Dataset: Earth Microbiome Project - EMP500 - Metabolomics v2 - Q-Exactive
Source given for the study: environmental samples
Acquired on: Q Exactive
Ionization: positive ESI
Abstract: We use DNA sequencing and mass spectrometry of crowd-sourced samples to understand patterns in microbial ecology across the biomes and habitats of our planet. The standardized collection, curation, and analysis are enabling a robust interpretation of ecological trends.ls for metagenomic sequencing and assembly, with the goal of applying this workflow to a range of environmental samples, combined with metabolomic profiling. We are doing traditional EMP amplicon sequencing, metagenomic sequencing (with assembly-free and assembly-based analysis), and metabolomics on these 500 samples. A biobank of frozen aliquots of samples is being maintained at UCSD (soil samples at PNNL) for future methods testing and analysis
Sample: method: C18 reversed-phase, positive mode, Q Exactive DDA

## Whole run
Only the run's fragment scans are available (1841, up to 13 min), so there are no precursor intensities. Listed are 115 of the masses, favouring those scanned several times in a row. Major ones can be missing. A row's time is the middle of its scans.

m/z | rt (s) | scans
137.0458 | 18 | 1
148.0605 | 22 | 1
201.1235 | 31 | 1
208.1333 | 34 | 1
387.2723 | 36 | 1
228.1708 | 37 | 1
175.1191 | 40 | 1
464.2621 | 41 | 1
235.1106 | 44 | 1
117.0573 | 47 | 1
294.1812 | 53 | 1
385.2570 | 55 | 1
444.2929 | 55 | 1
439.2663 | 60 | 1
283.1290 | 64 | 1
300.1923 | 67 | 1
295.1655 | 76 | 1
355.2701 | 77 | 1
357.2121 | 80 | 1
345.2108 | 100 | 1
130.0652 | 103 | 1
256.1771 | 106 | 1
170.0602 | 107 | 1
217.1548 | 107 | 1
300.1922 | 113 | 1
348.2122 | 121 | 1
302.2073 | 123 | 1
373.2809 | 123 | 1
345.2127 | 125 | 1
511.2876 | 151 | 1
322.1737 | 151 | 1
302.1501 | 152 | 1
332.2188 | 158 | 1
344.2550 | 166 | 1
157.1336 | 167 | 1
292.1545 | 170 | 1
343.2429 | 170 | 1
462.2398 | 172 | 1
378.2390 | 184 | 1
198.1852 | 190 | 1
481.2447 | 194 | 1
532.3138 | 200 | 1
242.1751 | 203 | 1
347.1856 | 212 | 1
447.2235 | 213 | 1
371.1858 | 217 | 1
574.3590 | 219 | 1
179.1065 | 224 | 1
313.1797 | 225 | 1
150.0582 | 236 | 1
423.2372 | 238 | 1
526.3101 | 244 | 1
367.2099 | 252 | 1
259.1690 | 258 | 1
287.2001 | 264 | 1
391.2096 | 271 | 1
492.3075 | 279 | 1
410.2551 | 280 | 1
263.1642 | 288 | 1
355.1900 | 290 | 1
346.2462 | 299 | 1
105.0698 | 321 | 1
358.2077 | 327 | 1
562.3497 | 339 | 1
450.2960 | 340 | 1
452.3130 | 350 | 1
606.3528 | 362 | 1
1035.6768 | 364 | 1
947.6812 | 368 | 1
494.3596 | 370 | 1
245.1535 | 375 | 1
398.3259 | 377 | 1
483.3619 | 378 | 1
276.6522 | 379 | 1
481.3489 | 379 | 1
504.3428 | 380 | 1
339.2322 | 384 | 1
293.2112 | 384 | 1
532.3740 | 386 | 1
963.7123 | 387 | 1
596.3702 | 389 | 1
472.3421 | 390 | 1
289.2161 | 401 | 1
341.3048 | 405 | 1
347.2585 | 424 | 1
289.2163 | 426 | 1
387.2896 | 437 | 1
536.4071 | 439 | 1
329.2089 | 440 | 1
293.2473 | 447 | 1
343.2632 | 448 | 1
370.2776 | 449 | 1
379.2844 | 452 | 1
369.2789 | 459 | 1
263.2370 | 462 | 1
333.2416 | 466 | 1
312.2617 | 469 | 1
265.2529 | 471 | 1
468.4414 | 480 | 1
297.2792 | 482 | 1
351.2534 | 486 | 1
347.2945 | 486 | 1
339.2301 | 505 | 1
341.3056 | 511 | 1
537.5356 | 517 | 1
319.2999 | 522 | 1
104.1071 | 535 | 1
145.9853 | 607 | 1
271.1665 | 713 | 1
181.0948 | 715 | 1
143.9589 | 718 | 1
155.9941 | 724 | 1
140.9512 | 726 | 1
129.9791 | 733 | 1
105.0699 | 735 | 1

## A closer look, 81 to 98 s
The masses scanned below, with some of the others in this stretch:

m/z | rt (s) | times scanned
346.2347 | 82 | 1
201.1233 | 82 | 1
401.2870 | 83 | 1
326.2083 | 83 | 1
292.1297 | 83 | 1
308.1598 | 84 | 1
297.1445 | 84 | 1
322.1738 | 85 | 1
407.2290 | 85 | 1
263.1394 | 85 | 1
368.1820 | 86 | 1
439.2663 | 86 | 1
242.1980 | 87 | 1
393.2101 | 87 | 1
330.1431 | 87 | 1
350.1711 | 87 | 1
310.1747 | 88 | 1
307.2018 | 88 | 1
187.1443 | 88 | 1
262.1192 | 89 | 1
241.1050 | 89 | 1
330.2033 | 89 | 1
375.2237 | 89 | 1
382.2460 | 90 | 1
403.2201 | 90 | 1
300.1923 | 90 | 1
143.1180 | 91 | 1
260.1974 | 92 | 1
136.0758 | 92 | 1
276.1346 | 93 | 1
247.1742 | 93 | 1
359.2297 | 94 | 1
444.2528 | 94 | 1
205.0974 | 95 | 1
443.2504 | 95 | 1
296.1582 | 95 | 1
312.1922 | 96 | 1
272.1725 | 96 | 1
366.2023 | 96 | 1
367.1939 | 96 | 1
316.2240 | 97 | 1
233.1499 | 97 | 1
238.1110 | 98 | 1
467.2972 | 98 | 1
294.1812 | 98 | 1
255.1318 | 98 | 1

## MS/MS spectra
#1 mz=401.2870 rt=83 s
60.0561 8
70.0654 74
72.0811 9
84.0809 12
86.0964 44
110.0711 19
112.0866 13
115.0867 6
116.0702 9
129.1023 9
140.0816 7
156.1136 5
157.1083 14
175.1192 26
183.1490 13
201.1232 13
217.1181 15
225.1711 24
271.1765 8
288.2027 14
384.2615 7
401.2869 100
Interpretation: [M+H]+ of C18H36N6O4; a weak lead is Arg-Ile-Ile, CCC(C)C(NC(=O)C(NC(=O)C(N)CCCN=C(N)N)C(C)CC)C(=O)O or something close to it. Likely class: Polypeptides.
Assigned peaks: 70.0654 C4H8N+ | 72.0811 C4H10N+ | 84.0809 C5H10N+ | 86.0964 C5H12N+ | 110.0711 C5H8N3+ | 112.0866 C5H10N3+ | 115.0867 C5H11N2O+ | 116.0702 C5H10NO2+ | 129.1023 C6H13N2O+ | 140.0816 C6H10N3O+ | 156.1136 C7H14N3O+ | 157.1083 C6H13N4O+ | 175.1192 C6H15N4O2+ | 183.1490 C10H19N2O+ | 201.1232 C9H17N2O3+ | 217.1181 C9H17N2O4+ | 225.1711 C11H21N4O+ | 271.1765 C12H23N4O3+ | 288.2027 C12H26N5O3+ | 384.2615 C18H34N5O4+ loss of NH3 | 401.2869 C18H37N6O4+ precursor
Ranked candidates for C18H36N6O4 [M+H]+: Arg-Ile-Ile, CCC(C)C(NC(=O)C(NC(=O)C(N)CCCN=C(N)N)C(C)CC)C(=O)O, p=0.07 | Arg-Leu-Leu, CC(C)CC(NC(=O)C(CC(C)C)NC(=O)C(N)CCCN=C(N)N)C(=O)O, p=0.05 | Arg-Leu-Ile, CCC(C)C(NC(=O)C(CC(C)C)NC(=O)C(N)CCCN=C(N)N)C(=O)O, p=0.04 | none of these, p=0.84

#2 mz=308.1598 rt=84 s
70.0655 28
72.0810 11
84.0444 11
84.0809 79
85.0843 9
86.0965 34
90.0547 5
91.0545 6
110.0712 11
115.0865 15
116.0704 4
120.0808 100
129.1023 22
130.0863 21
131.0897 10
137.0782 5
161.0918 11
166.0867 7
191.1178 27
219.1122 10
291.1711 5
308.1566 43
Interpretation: Tentative composition C15H22N3O4+. Another ion of the same compound would help confirm this.
Assigned peaks: 70.0655 C4H8N+ | 72.0810 C4H10N+ | 84.0444 C4H6NO+ | 84.0809 C5H10N+ | 86.0965 C5H12N+ | 90.0547 C3H8NO2+ | 91.0545 C7H7+ | 110.0712 C5H8N3+ | 115.0865 C5H11N2O+ | 116.0704 C5H10NO2+ | 120.0808 C8H10N+ | 129.1023 C6H13N2O+ | 130.0863 C6H12NO2+ | 161.0918 C6H13N2O3+ | 166.0867 C9H12NO2+ | 191.1178 C11H15N2O+ | 219.1122 C12H15N2O2+ loss of C3H7NO2

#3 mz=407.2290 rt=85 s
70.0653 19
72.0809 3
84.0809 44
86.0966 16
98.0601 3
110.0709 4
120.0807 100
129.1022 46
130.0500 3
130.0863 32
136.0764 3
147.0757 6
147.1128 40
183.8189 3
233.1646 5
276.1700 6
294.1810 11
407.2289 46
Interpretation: C20H31N4O5+; most likely C20H30N4O5 as [M+H]+. No structure assigned. Likely class: Polypeptides.
Assigned peaks: 70.0653 C4H8N+ | 84.0809 C5H10N+ | 86.0966 C5H12N+ | 120.0807 C8H10N+ | 129.1022 C6H13N2O+ | 130.0863 C6H12NO2+ | 147.0757 C5H11N2O3+ | 147.1128 C6H15N2O2+ | 233.1646 C14H21N2O+ | 276.1700 C15H22N3O2+ | 294.1810 C15H24N3O3+ | 407.2289 C20H31N4O5+ precursor
Ranked candidates for C20H30N4O5 [M+H]+: CC(=O)NC(C)C(=O)NC(Cc1ccccc1)C(=O)NC(CCCCN)C(=O)O (in silico), p=0.22 | none of these, p=0.78

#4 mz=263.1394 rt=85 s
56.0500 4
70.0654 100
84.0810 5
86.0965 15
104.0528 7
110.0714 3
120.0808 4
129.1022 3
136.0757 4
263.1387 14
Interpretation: C14H19N2O3+; most likely C14H18N2O3 as [M+H]+. No structure assigned.
Assigned peaks: 70.0654 C4H8N+ | 84.0810 C5H10N+ | 86.0965 C5H12N+ | 263.1387 C14H19N2O3+ precursor
Ranked candidates for C14H18N2O3 [M+H]+: Prolylyphenylalanine, O=C(O)C(Cc1ccccc1)NC(=O)C1CCCN1, p=0.31 | none of these, p=0.69

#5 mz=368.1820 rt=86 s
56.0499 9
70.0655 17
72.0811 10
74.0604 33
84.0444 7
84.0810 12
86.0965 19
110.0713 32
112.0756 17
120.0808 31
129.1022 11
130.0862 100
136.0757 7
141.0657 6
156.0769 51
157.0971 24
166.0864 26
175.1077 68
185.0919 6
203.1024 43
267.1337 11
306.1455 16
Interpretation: [M+H]+ of C17H25N3O6; a weak lead is Thr-Thr-Phe, CC(O)C(N)C(=O)NC(C(=O)NC(Cc1ccccc1)C(=O)O)C(C)O or something close to it. Likely class: Polypeptides.
Assigned peaks: 56.0499 C3H6N+ | 70.0655 C4H8N+ | 72.0811 C4H10N+ | 74.0604 C3H8NO+ | 84.0444 C4H6NO+ | 84.0810 C5H10N+ | 86.0965 C5H12N+ | 110.0713 C5H8N3+ | 112.0756 C6H10NO+ | 120.0808 C8H10N+ | 129.1022 C6H13N2O+ | 130.0862 C6H12NO2+ | 136.0757 C8H10NO+ | 141.0657 C6H9N2O2+ | 156.0769 C6H10N3O2+ | 157.0971 C7H13N2O2+ | 166.0864 C9H12NO2+ | 175.1077 C7H15N2O3+ | 185.0919 C8H13N2O3+ | 203.1024 C8H15N2O4+ | 267.1337 C13H19N2O4+ | 306.1455 C15H20N3O4+ loss of C2H6O2

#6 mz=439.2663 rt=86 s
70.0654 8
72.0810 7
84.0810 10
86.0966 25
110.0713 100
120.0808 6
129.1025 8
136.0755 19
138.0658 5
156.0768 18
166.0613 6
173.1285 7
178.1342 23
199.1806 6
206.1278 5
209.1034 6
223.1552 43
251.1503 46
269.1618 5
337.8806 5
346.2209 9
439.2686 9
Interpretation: C20H35N6O5+; most likely C20H34N6O5 as [M+H]+. No structure assigned.
Assigned peaks: 70.0654 C4H8N+ | 72.0810 C4H10N+ | 84.0810 C5H10N+ | 86.0966 C5H12N+ | 110.0713 C5H8N3+ | 120.0808 C8H10N+ | 129.1025 C6H13N2O+ | 136.0755 C8H10NO+ | 138.0658 C6H8N3O+ | 156.0768 C6H10N3O2+ | 166.0613 C7H8N3O2+ | 173.1285 C8H17N2O2+ | 178.1342 C10H16N3+ | 199.1806 C11H23N2O+ | 209.1034 C9H13N4O2+ | 223.1552 C11H19N4O+ | 251.1503 C12H19N4O2+ | 439.2686 C20H35N6O5+ precursor

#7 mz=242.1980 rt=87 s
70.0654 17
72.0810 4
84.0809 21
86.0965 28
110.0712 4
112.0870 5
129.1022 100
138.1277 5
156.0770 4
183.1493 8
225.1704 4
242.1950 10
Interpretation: Tentative formulas, best first: C11H24N5O+ 0.79. If right, neutral C11H23N5O, [M+H]+. Assuming C11H24N5O+: fragments: 225.1704 C11H21N4O+, 183.1493 C10H19N2O+, 138.1277 C9H16N+, 129.1022 C6H13N2O+, 112.0870 C5H10N3+, 110.0712 C5H8N3+, 86.0965 C5H12N+, 84.0809 C5H10N+, 70.0654 C4H8N+.

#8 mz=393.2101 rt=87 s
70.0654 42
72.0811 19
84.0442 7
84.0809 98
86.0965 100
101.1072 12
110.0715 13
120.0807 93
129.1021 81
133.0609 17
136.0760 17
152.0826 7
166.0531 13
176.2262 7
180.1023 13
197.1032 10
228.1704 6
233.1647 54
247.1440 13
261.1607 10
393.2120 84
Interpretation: C17H30N4NaO5+; most likely C17H30N4O5 as [M+Na]+. No structure assigned. Likely class: Polypeptides. Another ion of the same compound would help confirm this.
Assigned peaks: 70.0654 C4H8N+ | 72.0811 C4H10N+ | 84.0442 C4H6NO+ | 84.0809 C5H10N+ | 86.0965 C5H12N+ | 101.1072 C5H13N2+ | 110.0715 C5H8N3+ | 120.0807 C8H10N+ | 129.1021 C6H13N2O+ | 133.0609 C4H9N2O3+ | 136.0760 C8H10NO+ | 152.0826 C7H10N3O+ | 166.0531 C11H6N2+• | 180.1023 C10H14NO2+ | 197.1032 C8H13N4O2+ | 228.1704 C11H22N3O2+ | 233.1647 C14H21N2O+ | 247.1440 C14H19N2O2+ | 261.1607 C15H21N2O2+ | 393.2120 C17H30N4NaO5+ precursor

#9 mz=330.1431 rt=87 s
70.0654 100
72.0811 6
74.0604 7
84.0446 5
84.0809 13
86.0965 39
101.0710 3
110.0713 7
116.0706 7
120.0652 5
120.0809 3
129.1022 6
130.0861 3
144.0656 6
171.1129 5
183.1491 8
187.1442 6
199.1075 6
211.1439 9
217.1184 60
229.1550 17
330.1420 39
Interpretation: By mass alone: 171.1129 C8H15N2O2+, 144.0656 C6H10NO3+, 129.1022 C6H13N2O+, 116.0706 C5H10NO2+, 110.0713 C5H8N3+, 86.0965 C5H12N+, 84.0809 C5H10N+, 84.0446 C4H6NO+, 74.0604 C3H8NO+, 72.0811 C4H10N+, 70.0654 C4H8N+.

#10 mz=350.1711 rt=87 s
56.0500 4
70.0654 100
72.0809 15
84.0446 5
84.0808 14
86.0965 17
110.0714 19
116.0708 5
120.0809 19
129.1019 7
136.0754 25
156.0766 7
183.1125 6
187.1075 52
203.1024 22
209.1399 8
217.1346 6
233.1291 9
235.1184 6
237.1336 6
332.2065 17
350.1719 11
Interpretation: Comes out with scan 5, and together they fit one molecule, C17H25N3O6, as [M+H]+ there and [M+H-H2O]+ here. So this ion is probably C17H24N3O5+.
Assigned peaks: 56.0500 C3H6N+ | 70.0654 C4H8N+ | 72.0809 C4H10N+ | 84.0446 C4H6NO+ | 84.0808 C5H10N+ | 86.0965 C5H12N+ | 110.0714 C5H8N3+ | 116.0708 C5H10NO2+ | 120.0809 C8H10N+ | 129.1019 C6H13N2O+ | 136.0754 C8H10NO+ | 156.0766 C6H10N3O2+ | 183.1125 C9H15N2O2+ | 187.1075 C8H15N2O3+ | 203.1024 C8H15N2O4+ | 233.1291 C13H17N2O2+ | 350.1719 C17H24N3O5+ precursor

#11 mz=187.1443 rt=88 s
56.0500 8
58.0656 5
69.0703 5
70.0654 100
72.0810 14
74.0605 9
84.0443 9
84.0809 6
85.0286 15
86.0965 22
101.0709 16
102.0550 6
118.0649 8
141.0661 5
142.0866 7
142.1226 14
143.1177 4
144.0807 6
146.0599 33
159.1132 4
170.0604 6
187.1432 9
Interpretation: The ion is C9H19N2O2+.
Assigned peaks: 56.0500 C3H6N+ | 58.0656 C3H8N+ | 69.0703 C5H9+ | 70.0654 C4H8N+ | 72.0810 C4H10N+ | 74.0605 C3H8NO+ | 84.0443 C4H6NO+ | 84.0809 C5H10N+ | 85.0286 C4H5O2+ | 86.0965 C5H12N+ | 101.0709 C4H9N2O+ loss of C5H10O | 102.0550 C4H8NO2+ loss of C5H11N | 142.0866 C7H12NO2+ loss of C2H7N | 142.1226 C8H16NO+ loss of CH3NO | 143.1177 C7H15N2O+ loss of C2H4O | 159.1132 C7H15N2O2+ loss of C2H4 | 187.1432 C9H19N2O2+ precursor

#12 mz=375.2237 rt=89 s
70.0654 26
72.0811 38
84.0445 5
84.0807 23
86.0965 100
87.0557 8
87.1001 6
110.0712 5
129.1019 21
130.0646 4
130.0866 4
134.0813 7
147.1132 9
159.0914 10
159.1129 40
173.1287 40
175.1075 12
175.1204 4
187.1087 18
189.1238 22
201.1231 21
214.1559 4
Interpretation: C16H31N4O6+; most likely C16H30N4O6 as [M+H]+. No structure assigned. Likely class: Polypeptides.
Assigned peaks: 70.0654 C4H8N+ | 72.0811 C4H10N+ | 84.0445 C4H6NO+ | 84.0807 C5H10N+ | 86.0965 C5H12N+ | 87.0557 C3H7N2O+ | 110.0712 C5H8N3+ | 129.1019 C6H13N2O+ | 130.0866 C6H12NO2+ | 134.0813 C5H12NO3+ | 147.1132 C6H15N2O2+ | 159.0914 C10H11N2+ | 159.1129 C7H15N2O2+ | 173.1287 C8H17N2O2+ | 175.1075 C7H15N2O3+ | 187.1087 C8H15N2O3+ | 189.1238 C8H17N2O3+ | 201.1231 C9H17N2O3+

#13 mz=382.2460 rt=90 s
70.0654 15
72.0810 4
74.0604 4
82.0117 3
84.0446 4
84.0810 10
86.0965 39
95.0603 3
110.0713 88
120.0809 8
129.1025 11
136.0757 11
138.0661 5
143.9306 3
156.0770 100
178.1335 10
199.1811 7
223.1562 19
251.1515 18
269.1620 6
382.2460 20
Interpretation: [M+H]+ of C18H31N5O4; a weak lead is CCC(C)C(NC(=O)C(Cc1cnc[nH]1)NC(=O)C(N)CC(C)C)C(=O)O or something close to it. Likely class: Polypeptides.
Assigned peaks: 70.0654 C4H8N+ | 72.0810 C4H10N+ | 84.0446 C4H6NO+ | 84.0810 C5H10N+ | 86.0965 C5H12N+ | 110.0713 C5H8N3+ | 120.0809 C8H10N+ | 129.1025 C6H13N2O+ | 136.0757 C8H10NO+ | 138.0661 C6H8N3O+ | 156.0770 C6H10N3O2+ | 178.1335 C10H16N3+ | 199.1811 C11H23N2O+ | 223.1562 C11H19N4O+ | 251.1515 C14H21NO3+• | 382.2460 C18H32N5O4+ precursor

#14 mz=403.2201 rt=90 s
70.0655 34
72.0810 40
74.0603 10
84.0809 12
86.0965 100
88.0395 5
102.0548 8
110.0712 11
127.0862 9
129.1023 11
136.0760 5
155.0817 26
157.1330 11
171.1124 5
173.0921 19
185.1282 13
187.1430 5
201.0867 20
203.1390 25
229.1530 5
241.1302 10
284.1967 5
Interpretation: C17H31N4O7+; most likely C17H30N4O7 as [M+H]+. No structure assigned.
Assigned peaks: 70.0655 C4H8N+ | 72.0810 C4H10N+ | 74.0603 C3H8NO+ | 84.0809 C5H10N+ | 86.0965 C5H12N+ | 88.0395 C3H6NO2+ | 102.0548 C4H8NO2+ | 110.0712 C5H8N3+ | 127.0862 C6H11N2O+ | 129.1023 C6H13N2O+ | 136.0760 C8H10NO+ | 155.0817 C7H11N2O2+ | 157.1330 C8H17N2O+ | 171.1124 C8H15N2O2+ | 173.0921 C7H13N2O3+ | 185.1282 C9H17N2O2+ | 201.0867 C8H13N2O4+ | 203.1390 C9H19N2O3+ | 241.1302 C10H17N4O3+ | 284.1967 C14H26N3O3+

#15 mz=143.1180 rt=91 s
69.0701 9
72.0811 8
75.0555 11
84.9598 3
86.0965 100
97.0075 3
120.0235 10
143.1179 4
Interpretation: The ion is C7H15N2O+. Likely class: Carboxylic acids and derivatives.
Assigned peaks: 69.0701 C5H9+ loss of C2H6N2O | 72.0811 C4H10N+ loss of C3H5NO | 75.0555 C2H7N2O+ loss of C5H8 | 86.0965 C5H12N+ loss of C2H3NO | 143.1179 C7H15N2O+ precursor

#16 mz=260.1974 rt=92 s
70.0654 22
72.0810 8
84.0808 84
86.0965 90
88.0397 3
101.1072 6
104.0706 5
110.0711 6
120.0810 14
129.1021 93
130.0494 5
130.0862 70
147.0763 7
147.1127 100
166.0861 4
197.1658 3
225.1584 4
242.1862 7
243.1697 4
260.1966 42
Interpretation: C12H26N3O3+; most likely C12H25N3O3 as [M+H]+. No structure assigned. Likely class: Carboxylic acids and derivatives.
Assigned peaks: 70.0654 C4H8N+ | 72.0810 C4H10N+ | 84.0808 C5H10N+ | 86.0965 C5H12N+ | 101.1072 C5H13N2+ | 104.0706 C4H10NO2+ | 110.0711 C5H8N3+ | 120.0810 C8H10N+ | 129.1021 C6H13N2O+ | 130.0494 C5H8NO3+ | 130.0862 C6H12NO2+ | 147.0763 C5H11N2O3+ | 147.1127 C6H15N2O2+ | 242.1862 C12H24N3O2+ loss of H2O | 260.1966 C12H26N3O3+ precursor
Ranked candidates for C12H25N3O3 [M+H]+: leucyllysine, CC(C)CC(N)C(=O)NC(CCCCN)C(=O)O, p=0.13 | isoleucyl-lysine, CCC(C)C(N)C(=O)NC(CCCCN)C(=O)O, p=0.04 | none of these, p=0.83

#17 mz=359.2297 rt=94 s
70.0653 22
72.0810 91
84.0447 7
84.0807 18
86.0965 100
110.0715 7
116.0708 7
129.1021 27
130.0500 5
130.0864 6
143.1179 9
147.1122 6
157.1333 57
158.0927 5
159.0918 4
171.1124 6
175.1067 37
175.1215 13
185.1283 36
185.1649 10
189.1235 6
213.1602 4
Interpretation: C16H31N4O5+; most likely C16H30N4O5 as [M+H]+. No structure assigned.
Assigned peaks: 70.0653 C4H8N+ | 72.0810 C4H10N+ | 84.0447 C4H6NO+ | 84.0807 C5H10N+ | 86.0965 C5H12N+ | 110.0715 C5H8N3+ | 116.0708 C5H10NO2+ | 129.1021 C6H13N2O+ | 130.0500 C5H8NO3+ | 130.0864 C6H12NO2+ | 143.1179 C7H15N2O+ | 147.1122 C6H15N2O2+ | 157.1333 C8H17N2O+ | 158.0927 C6H12N3O2+ | 159.0918 C10H11N2+ | 171.1124 C8H15N2O2+ | 175.1067 C7H15N2O3+ | 185.1283 C9H17N2O2+ | 185.1649 C10H21N2O+ | 189.1235 C8H17N2O3+ | 213.1602 C11H21N2O2+

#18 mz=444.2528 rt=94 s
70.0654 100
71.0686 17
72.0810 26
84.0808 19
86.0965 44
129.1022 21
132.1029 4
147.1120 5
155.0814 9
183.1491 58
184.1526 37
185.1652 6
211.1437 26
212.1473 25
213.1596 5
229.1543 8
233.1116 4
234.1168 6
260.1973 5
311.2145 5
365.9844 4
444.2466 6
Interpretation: C20H35N4O7+; most likely C20H34N4O7 as [M+H]+. No structure assigned. The selected precursor is its M+1 isotope peak.

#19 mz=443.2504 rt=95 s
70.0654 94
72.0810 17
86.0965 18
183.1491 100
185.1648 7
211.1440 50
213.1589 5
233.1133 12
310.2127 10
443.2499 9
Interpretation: C20H35N4O7+; most likely C20H34N4O7 as [M+H]+. No structure assigned. Likely class: Polypeptides.
Assigned peaks: 70.0654 C4H8N+ | 72.0810 C4H10N+ | 86.0965 C5H12N+ | 183.1491 C10H19N2O+ | 185.1648 C10H21N2O+ | 211.1440 C11H19N2O2+ | 213.1589 C11H21N2O2+ | 233.1133 C9H17N2O5+ | 310.2127 C16H28N3O3+ | 443.2499 C20H35N4O7+ precursor

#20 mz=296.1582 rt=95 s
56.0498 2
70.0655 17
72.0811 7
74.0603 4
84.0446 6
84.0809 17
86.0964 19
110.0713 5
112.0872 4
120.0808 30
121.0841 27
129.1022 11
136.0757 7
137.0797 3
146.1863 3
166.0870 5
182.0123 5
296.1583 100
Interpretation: Tentative composition C12H23N3NaO4+. Another ion of the same compound would help confirm this.
Assigned peaks: 56.0498 C3H6N+ | 70.0655 C4H8N+ | 72.0811 C4H10N+ | 74.0603 C3H8NO+ | 84.0446 C4H6NO+ | 84.0809 C5H10N+ | 86.0964 C5H12N+ | 110.0713 C5H8N3+ | 112.0872 C5H10N3+ | 120.0808 C8H10N+ | 129.1022 C6H13N2O+ | 136.0757 C8H10NO+ | 166.0870 C9H12NO2+ | 296.1583 C12H23N3NaO4+ precursor

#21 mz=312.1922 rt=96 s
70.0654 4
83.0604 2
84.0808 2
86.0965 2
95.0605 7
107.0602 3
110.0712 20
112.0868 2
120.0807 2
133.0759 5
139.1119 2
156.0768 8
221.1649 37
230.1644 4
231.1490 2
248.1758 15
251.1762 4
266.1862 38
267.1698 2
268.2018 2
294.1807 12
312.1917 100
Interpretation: C15H26N3O4+; most likely C15H25N3O4 as [M+H]+. No structure assigned.
Assigned peaks: 70.0654 C4H8N+ | 83.0604 C4H7N2+ | 84.0808 C5H10N+ | 86.0965 C5H12N+ | 95.0605 C5H7N2+ | 107.0602 C6H7N2+ | 110.0712 C5H8N3+ | 112.0868 C5H10N3+ | 120.0807 C8H10N+ | 133.0759 C8H9N2+ | 139.1119 C9H15O+ | 156.0768 C6H10N3O2+ | 221.1649 C13H21N2O+ loss of C2H5NO3 | 230.1644 C14H20N3+ | 231.1490 C14H19N2O+ | 248.1758 C14H22N3O+ loss of CH2O2 + H2O | 251.1762 C14H23N2O2+ loss of CH3NO2 | 266.1862 C14H24N3O2+ loss of CH2O2 | 267.1698 C14H23N2O3+ loss of CH3NO | 268.2018 C14H26N3O2+ loss of CO2 | 294.1807 C15H24N3O3+ loss of H2O | 312.1917 C15H26N3O4+ precursor
Ranked candidates for C15H25N3O4 [M+H]+: CCCCCC1OC(O)CC1n1cnc(CC(N)C(=O)O)c1, p=0.19 | none of these, p=0.81

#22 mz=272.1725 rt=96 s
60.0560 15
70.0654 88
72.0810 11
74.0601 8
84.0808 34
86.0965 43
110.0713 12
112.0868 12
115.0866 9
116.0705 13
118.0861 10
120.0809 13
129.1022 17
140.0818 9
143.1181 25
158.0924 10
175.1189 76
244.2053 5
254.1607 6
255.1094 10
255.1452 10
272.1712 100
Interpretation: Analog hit: isoleucylarginine | CCC(C)C(N)C(=O)NC(CCCN=C(N)N)C(=O)O | [M+H]+ | delta -16.0313 | -CH4. That gives C11H21N5O3 ([M+H]+). The scaffold is a hypothesis.
Assigned peaks: 70.0654 C4H8N+ | 72.0810 C4H10N+ | 84.0808 C5H10N+ | 86.0965 C5H12N+ | 110.0713 C5H8N3+ | 112.0868 C5H10N3+ | 115.0866 C5H11N2O+ | 116.0705 C5H10NO2+ | 120.0809 C8H10N+ | 129.1022 C6H13N2O+ | 140.0818 C6H10N3O+ | 143.1181 C7H15N2O+ | 158.0924 C6H12N3O2+ | 175.1189 C6H15N4O2+ loss of C5H7NO | 254.1607 C11H20N5O2+ loss of H2O | 255.1452 C11H19N4O3+ loss of NH3 | 272.1712 C11H22N5O3+ precursor

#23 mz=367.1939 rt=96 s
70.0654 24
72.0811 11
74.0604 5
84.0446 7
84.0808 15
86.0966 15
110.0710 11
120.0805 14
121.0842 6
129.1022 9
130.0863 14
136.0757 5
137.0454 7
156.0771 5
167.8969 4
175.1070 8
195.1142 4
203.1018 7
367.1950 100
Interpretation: By mass alone: 136.0757 C8H10NO+, 130.0863 C6H12NO2+, 129.1022 C6H13N2O+, 120.0805 C8H10N+, 110.0710 C5H8N3+, 86.0966 C5H12N+, 84.0808 C5H10N+, 84.0446 C4H6NO+, 74.0604 C3H8NO+, 72.0811 C4H10N+, 70.0654 C4H8N+. Tentative formulas, best first: C12H27N6O7+ 0.11.

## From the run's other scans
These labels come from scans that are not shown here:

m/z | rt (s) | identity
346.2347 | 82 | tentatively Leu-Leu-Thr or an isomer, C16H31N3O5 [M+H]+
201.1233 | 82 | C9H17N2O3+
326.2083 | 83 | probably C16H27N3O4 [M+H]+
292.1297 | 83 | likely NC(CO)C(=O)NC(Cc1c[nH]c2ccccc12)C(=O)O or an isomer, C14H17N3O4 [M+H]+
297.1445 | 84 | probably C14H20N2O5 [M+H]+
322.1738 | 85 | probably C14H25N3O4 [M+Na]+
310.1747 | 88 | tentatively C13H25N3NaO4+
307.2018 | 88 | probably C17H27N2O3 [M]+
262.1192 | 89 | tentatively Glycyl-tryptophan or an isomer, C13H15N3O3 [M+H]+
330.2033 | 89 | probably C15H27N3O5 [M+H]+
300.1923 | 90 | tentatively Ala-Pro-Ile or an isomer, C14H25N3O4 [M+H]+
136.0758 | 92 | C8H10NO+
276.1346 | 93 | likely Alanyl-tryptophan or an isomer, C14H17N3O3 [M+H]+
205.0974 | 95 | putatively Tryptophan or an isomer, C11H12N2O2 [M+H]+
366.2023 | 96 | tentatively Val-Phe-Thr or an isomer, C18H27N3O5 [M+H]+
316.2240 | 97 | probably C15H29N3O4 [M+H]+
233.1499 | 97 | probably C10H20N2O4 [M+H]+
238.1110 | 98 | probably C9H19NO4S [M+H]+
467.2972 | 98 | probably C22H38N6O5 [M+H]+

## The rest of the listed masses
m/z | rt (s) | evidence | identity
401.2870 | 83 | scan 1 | tentatively Arg-Ile-Ile or an isomer, C18H36N6O4 [M+H]+
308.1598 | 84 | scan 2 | tentatively C15H22N3O4+
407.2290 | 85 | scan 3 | probably C20H30N4O5 [M+H]+
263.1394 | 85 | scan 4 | probably C14H18N2O3 [M+H]+
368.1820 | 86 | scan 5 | tentatively Thr-Thr-Phe or an isomer, C17H25N3O6 [M+H]+
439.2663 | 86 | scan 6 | probably C20H34N6O5 [M+H]+
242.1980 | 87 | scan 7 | unknown
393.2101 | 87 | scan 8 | probably C17H30N4O5 [M+Na]+
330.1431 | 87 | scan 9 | unknown
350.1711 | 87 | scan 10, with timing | probably [M+H-H2O]+ of the molecule that gives 368.1820 (tentatively Thr-Thr-Phe or an isomer)
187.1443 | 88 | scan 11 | C9H19N2O2+
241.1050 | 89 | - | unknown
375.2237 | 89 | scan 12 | probably C16H30N4O6 [M+H]+
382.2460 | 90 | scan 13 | tentatively CCC(C)C(NC(=O)C(Cc1cnc[nH]1)NC(=O)C(N)CC(C)C)C(=O)O or an isomer, C18H31N5O4 [M+H]+
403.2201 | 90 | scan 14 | probably C17H30N4O7 [M+H]+
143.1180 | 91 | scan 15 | C7H15N2O+
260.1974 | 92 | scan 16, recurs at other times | probably C12H25N3O3 [M+H]+ (perhaps background, or a peak's tail)
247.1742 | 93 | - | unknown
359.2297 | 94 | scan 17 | probably C16H30N4O5 [M+H]+
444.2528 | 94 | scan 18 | perhaps an isotope peak of C20H35N4O7+
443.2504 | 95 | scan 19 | probably C20H34N4O7 [M+H]+
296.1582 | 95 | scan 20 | tentatively C12H23N3NaO4+
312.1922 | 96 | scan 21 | probably C15H25N3O4 [M+H]+
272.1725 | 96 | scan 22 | probably C11H21N5O3 [M+H]+
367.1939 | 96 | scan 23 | unknown
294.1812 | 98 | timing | probably [M+H-H2O]+ of the molecule that gives 312.1922 (C15H25N3O4)
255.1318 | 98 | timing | probably [M+Na]+ of the molecule that gives 233.1499 (C10H20N2O4)

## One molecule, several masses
- At 86 s, 2 masses probably come from one molecule, tentatively Thr-Thr-Phe or an isomer (C17H25N3O6): 368.1820 [M+H]+ and 350.1711 [M+H-H2O]+.
- At 96 s, 2 masses probably come from one molecule, C15H25N3O4: 312.1922 [M+H]+ and 294.1812 [M+H-H2O]+.
- At 97 s, 2 masses probably come from one molecule, C10H20N2O4: 233.1499 [M+H]+ and 255.1318 [M+Na]+.